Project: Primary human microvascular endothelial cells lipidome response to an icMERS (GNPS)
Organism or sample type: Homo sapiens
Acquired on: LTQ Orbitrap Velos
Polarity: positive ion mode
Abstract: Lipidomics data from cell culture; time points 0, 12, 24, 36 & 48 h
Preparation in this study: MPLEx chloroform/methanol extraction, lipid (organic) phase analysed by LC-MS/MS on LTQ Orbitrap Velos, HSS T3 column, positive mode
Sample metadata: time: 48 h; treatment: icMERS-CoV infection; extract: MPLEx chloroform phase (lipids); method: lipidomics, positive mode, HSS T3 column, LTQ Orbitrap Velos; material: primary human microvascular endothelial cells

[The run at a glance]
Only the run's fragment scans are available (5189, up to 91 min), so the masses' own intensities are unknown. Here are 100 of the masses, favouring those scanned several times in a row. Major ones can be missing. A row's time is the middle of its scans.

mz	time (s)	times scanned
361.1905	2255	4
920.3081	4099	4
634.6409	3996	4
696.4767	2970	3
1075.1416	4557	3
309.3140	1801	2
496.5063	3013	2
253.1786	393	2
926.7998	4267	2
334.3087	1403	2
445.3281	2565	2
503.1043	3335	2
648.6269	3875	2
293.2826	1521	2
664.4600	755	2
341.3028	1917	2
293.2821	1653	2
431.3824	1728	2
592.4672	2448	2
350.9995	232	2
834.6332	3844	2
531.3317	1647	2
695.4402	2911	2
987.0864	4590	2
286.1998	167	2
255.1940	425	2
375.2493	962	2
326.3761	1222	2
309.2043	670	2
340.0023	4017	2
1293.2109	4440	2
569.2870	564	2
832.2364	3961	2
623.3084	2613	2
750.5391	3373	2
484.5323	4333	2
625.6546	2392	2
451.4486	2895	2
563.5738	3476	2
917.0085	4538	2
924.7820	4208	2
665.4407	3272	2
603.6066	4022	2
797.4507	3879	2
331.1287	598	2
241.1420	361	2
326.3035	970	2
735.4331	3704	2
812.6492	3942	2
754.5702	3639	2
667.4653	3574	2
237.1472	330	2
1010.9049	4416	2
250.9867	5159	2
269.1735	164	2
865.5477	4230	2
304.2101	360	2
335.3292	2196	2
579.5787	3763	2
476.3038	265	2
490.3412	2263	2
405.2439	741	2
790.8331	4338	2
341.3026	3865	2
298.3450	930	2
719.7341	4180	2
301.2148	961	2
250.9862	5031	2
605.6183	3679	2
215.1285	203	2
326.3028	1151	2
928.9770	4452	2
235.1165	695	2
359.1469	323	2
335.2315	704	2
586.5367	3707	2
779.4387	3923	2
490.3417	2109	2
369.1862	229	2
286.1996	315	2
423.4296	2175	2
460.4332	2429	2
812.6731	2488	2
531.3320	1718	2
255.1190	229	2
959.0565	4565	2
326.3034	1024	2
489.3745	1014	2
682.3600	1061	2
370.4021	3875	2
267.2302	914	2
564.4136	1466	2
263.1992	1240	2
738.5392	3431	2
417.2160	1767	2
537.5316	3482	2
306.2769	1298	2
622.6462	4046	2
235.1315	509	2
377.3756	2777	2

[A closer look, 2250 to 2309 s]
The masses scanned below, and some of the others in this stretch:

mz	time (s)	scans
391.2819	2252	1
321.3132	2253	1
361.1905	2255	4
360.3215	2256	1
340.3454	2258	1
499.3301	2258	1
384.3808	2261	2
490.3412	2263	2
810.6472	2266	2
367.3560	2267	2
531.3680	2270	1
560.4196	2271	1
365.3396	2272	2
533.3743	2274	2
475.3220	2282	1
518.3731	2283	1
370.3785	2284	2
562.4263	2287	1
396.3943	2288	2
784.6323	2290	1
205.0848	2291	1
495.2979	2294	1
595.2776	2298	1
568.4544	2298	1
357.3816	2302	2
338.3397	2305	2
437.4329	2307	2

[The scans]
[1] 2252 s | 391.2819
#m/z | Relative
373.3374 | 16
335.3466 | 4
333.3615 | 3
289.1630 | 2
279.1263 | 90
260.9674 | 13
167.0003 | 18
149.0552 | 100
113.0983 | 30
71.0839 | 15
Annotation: Tentative composition C24H39O4+. Some main peaks are unassigned, so the spectrum may be mixed.

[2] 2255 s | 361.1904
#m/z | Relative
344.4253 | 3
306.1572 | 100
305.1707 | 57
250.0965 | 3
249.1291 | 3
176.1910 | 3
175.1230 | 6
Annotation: Tentative composition C21H30O3P+. This scan alone may not settle the call. Some main peaks are unassigned, so the spectrum may be mixed.

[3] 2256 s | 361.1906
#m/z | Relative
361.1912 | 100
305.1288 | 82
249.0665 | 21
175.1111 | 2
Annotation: Likely formula C21H29O3P ([M+H]+, ion C21H30O3P+). Likely class: Benzene and substituted derivatives.
Peak assignments: 361.1912 = precursor; 305.1288 = C17H22O3P+ (loss of C4H8); 249.0665 = C13H14O3P+
Chance of each structure for C21H29O3P [M+H]+: CC(C)(C)c1ccc(OP(C)(=O)Oc2ccc(C(C)(C)C)cc2)cc1 (0.20); CC(C)(C)c1ccccc1OP(C)(=O)Oc1ccccc1C(C)(C)C (in silico) (0.04); other (0.76)

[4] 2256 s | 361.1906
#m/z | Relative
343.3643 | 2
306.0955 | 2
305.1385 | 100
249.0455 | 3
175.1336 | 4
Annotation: Tentative composition C21H30O3P+. This scan alone may not settle the call. Some main peaks are unassigned, so the spectrum may be mixed.

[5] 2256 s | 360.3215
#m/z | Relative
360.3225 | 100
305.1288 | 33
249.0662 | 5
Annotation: Tentative composition C22H43NNaO+. This ion alone may not settle the call.

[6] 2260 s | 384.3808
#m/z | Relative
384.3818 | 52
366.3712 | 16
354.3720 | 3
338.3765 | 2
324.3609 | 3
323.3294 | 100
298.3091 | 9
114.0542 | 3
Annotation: Likely formula C24H49NO2 ([M+H]+, ion C24H50NO2+).
Peak assignments: 384.3818 = precursor; 366.3712 = C24H48NO+ (loss of H2O); 323.3294 = C22H43O+ (loss of C2H7NO); 298.3091 = C19H40NO+ (loss of C5H10O)
Chance of each structure for C24H49NO2 [M+H]+: NAE 22:0, CCCCCCCCCCCCCCCCCCCCCC(=O)NCCO (0.29); other (0.71)

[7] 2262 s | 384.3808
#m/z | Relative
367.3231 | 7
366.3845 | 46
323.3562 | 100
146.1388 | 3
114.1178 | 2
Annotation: Tentative composition C24H50NO2+. This scan alone may not settle the call.

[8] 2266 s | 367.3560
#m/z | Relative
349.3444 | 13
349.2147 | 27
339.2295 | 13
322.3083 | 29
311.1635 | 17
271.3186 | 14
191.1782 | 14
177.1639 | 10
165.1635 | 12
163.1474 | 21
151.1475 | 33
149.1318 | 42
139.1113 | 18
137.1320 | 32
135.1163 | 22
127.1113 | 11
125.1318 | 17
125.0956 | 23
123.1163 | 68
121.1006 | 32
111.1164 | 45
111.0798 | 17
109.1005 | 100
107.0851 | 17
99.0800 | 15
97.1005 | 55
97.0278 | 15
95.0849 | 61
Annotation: Likely formula C24H46O2 ([M+H]+, ion C24H47O2+).
Peak assignments: 349.3444 = C24H45O+ (loss of H2O); 191.1782 = C14H23+; 177.1639 = C13H21+; 165.1635 = C12H21+; 163.1474 = C12H19+; 151.1475 = C11H19+; 149.1318 = C11H17+; 139.1113 = C9H15O+; 137.1320 = C10H17+; 135.1163 = C10H15+; 127.1113 = C8H15O+; 125.1318 = C9H17+; 125.0956 = C8H13O+; 123.1163 = C9H15+; 121.1006 = C9H13+; 111.1164 = C8H15+; 111.0798 = C7H11O+; 109.1005 = C8H13+; 107.0851 = C8H11+; 99.0800 = C6H11O+; 97.1005 = C7H13+; 95.0849 = C7H11+

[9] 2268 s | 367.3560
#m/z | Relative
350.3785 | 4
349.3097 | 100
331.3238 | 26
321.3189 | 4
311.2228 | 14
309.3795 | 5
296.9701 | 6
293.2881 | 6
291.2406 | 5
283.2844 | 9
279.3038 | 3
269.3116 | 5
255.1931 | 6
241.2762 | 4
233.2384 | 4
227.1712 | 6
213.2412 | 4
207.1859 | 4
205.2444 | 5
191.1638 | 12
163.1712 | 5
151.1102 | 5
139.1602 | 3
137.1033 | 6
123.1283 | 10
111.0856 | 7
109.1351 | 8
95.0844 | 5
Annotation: Composition C24H47O2+; not identified further. This scan alone may not settle the call. Some main peaks are unassigned, so the spectrum may be mixed.

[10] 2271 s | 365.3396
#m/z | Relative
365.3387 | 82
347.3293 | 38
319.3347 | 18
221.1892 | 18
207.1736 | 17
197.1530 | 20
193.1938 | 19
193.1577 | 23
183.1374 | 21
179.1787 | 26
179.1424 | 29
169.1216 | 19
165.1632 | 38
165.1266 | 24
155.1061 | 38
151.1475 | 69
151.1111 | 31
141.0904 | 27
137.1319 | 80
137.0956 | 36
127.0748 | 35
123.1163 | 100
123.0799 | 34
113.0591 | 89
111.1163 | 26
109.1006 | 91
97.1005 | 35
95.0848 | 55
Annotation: Composition C24H45O2+; not identified further.
Peak assignments: 365.3387 = precursor; 347.3293 = C24H43O+ (loss of H2O); 319.3347 = C23H43+ (loss of CH2O2); 221.1892 = C15H25O+; 207.1736 = C14H23O+; 197.1530 = C12H21O2+; 193.1938 = C14H25+; 193.1577 = C13H21O+; 183.1374 = C11H19O2+; 179.1787 = C13H23+; 179.1424 = C12H19O+; 169.1216 = C10H17O2+; 165.1632 = C12H21+; 165.1266 = C11H17O+; 155.1061 = C9H15O2+; 151.1475 = C11H19+; 151.1111 = C10H15O+; 141.0904 = C8H13O2+; 137.1319 = C10H17+; 137.0956 = C9H13O+; 127.0748 = C7H11O2+; 123.1163 = C9H15+; 123.0799 = C8H11O+; 113.0591 = C6H9O2+; 111.1163 = C8H15+; 109.1006 = C8H13+; 97.1005 = C7H13+; 95.0848 = C7H11+

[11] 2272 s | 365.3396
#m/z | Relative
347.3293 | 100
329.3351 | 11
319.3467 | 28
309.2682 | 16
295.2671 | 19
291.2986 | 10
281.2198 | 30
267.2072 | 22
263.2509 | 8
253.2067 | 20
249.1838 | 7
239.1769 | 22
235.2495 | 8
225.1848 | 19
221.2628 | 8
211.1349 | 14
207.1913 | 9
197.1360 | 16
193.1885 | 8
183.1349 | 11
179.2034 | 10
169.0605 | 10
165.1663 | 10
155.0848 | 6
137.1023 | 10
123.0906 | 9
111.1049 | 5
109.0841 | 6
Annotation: Tentative composition C24H45O2+. Some main peaks are unassigned, so the spectrum may be mixed.

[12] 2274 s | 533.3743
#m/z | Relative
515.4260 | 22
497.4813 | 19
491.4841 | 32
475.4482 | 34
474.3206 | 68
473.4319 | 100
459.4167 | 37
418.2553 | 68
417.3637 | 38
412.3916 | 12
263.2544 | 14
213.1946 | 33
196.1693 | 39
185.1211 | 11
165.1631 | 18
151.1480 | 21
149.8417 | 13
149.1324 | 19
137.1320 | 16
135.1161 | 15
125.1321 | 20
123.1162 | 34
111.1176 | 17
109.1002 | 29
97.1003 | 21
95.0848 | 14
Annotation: By mass alone: 165.1631 C12H21+, 151.1480 C11H19+, 149.1324 C11H17+, 137.1320 C10H17+, 135.1161 C10H15+, 125.1321 C9H17+, 123.1162 C9H15+, 109.1002 C8H13+, 97.1003 C7H13+, 95.0848 C7H11+.

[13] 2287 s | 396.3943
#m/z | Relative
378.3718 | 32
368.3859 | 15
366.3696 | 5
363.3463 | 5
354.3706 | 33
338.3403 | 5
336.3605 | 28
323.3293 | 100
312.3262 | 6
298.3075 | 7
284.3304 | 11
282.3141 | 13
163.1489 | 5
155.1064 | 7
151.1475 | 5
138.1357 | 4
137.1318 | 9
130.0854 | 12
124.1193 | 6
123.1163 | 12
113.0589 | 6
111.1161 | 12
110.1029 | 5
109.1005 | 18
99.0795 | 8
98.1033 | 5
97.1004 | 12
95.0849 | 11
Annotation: By mass alone: 155.1064 C9H15O2+, 137.1318 C10H17+, 123.1163 C9H15+, 111.1161 C8H15+, 109.1005 C8H13+, 97.1004 C7H13+, 95.0849 C7H11+.

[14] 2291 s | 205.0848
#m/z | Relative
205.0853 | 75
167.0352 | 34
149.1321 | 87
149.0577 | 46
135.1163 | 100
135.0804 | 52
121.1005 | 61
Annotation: Tentative composition C12H13O3+. This spectrum alone may not be enough to confirm it.

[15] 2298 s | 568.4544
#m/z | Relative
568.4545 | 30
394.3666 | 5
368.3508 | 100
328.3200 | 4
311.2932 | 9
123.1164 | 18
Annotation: Tentative composition C33H62NO6+.
Peak assignments: 568.4545 = precursor; 394.3666 = C25H48NO2+; 368.3508 = C23H46NO2+; 311.2932 = C20H39O2+; 123.1164 = C9H15+

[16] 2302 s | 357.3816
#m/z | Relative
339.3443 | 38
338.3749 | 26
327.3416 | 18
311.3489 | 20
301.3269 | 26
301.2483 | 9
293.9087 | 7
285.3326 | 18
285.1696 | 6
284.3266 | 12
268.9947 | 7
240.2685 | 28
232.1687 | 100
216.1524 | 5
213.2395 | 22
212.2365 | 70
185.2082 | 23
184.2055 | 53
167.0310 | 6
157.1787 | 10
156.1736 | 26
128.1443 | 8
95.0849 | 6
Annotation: By mass alone: 156.1736 C10H22N+, 95.0849 C7H11+.

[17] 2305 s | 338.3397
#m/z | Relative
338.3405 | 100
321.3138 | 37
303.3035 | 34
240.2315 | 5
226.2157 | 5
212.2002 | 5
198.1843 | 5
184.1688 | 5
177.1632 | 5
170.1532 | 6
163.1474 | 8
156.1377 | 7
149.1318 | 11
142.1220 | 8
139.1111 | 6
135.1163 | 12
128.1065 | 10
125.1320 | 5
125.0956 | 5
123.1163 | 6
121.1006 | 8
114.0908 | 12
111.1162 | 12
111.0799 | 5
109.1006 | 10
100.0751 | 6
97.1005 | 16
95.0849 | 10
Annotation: Lipid FA 22:1 amide (C22H43NO, [M+H]+), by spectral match. The chain is known only by its carbons and double bonds.
Peak assignments: 338.3405 = precursor; 321.3138 = C22H41O+ (loss of NH3); 303.3035 = C22H39+ (loss of H2O + NH3); 240.2315 = C15H30NO+ (loss of C7H14); 226.2157 = C14H28NO+; 212.2002 = C13H26NO+; 198.1843 = C12H24NO+; 184.1688 = C11H22NO+; 177.1632 = C13H21+; 170.1532 = C10H20NO+; 163.1474 = C12H19+; 156.1377 = C9H18NO+; 149.1318 = C11H17+; 142.1220 = C8H16NO+; 139.1111 = C9H15O+; 135.1163 = C10H15+; 128.1065 = C7H14NO+; 125.1320 = C9H17+; 123.1163 = C9H15+; 121.1006 = C9H13+; 114.0908 = C6H12NO+; 111.1162 = C8H15+; 109.1006 = C8H13+; 97.1005 = C7H13+

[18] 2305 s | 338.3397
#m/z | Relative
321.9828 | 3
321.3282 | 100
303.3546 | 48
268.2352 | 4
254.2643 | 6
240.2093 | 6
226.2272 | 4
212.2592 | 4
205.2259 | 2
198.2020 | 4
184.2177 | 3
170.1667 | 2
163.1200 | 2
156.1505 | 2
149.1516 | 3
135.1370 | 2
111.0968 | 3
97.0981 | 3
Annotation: Composition C22H44NO+; not identified further. This scan alone may not settle the call. Some main peaks are unassigned, so the spectrum may be mixed.

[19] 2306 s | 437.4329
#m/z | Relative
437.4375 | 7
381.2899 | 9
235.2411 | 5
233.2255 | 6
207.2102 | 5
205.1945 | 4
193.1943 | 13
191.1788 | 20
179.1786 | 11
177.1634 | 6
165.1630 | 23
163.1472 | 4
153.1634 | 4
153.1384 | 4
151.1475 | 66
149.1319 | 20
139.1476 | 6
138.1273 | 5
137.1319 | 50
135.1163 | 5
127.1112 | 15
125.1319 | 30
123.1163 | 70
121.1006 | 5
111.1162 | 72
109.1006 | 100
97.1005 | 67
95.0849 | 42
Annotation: Likely formula C29H56O2 ([M+H]+, ion C29H57O2+).
Peak assignments: 437.4375 = precursor; 235.2411 = C17H31+; 233.2255 = C17H29+; 207.2102 = C15H27+; 205.1945 = C15H25+; 193.1943 = C14H25+; 191.1788 = C14H23+; 179.1786 = C13H23+; 177.1634 = C13H21+; 165.1630 = C12H21+; 163.1472 = C12H19+; 153.1634 = C11H21+; 151.1475 = C11H19+; 149.1319 = C11H17+; 139.1476 = C10H19+; 137.1319 = C10H17+; 135.1163 = C10H15+; 127.1112 = C8H15O+; 125.1319 = C9H17+; 123.1163 = C9H15+; 121.1006 = C9H13+; 111.1162 = C8H15+; 109.1006 = C8H13+; 97.1005 = C7H13+; 95.0849 = C7H11+

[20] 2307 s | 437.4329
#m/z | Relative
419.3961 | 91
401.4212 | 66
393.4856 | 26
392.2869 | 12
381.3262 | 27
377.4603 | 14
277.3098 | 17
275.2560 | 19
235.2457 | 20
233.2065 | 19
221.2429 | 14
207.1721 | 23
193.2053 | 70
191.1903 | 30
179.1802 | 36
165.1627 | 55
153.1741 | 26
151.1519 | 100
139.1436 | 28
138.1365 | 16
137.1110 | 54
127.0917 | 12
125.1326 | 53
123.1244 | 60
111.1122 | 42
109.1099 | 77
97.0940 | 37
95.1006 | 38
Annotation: Composition C29H57O2+; not identified further. This scan alone may not settle the call. Some main peaks are unassigned, so the spectrum may be mixed.

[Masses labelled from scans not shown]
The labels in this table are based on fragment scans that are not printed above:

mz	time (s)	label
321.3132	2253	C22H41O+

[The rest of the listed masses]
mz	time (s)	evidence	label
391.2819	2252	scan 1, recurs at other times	tentatively C24H39O4+ (the spectrum may be mixed) (perhaps background, or a peak's tail)
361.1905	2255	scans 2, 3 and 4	probably C21H29O3P [M+H]+
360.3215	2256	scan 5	tentatively C22H43NNaO+
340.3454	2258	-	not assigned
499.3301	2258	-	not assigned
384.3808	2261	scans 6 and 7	probably C24H49NO2 [M+H]+
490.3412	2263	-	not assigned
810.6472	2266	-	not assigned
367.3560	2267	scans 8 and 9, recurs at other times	probably C24H46O2 [M+H]+ (perhaps background, or a peak's tail)
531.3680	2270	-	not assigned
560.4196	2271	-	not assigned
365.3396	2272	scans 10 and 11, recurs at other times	C24H45O2+ (perhaps background, or a peak's tail)
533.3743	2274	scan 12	not assigned
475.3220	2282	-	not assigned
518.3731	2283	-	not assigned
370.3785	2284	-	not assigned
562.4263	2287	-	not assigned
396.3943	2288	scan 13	not assigned
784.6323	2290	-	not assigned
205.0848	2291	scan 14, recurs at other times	tentatively C12H13O3+ (perhaps background, or a peak's tail)
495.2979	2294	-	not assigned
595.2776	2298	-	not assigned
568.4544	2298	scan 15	tentatively C33H62NO6+
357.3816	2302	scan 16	not assigned
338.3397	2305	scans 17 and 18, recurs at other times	putatively FA 22:1 amide, C22H43NO [M+H]+, usually a lab contaminant (perhaps background, or a peak's tail)
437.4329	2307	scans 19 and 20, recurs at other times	probably C29H56O2 [M+H]+ (perhaps background, or a peak's tail)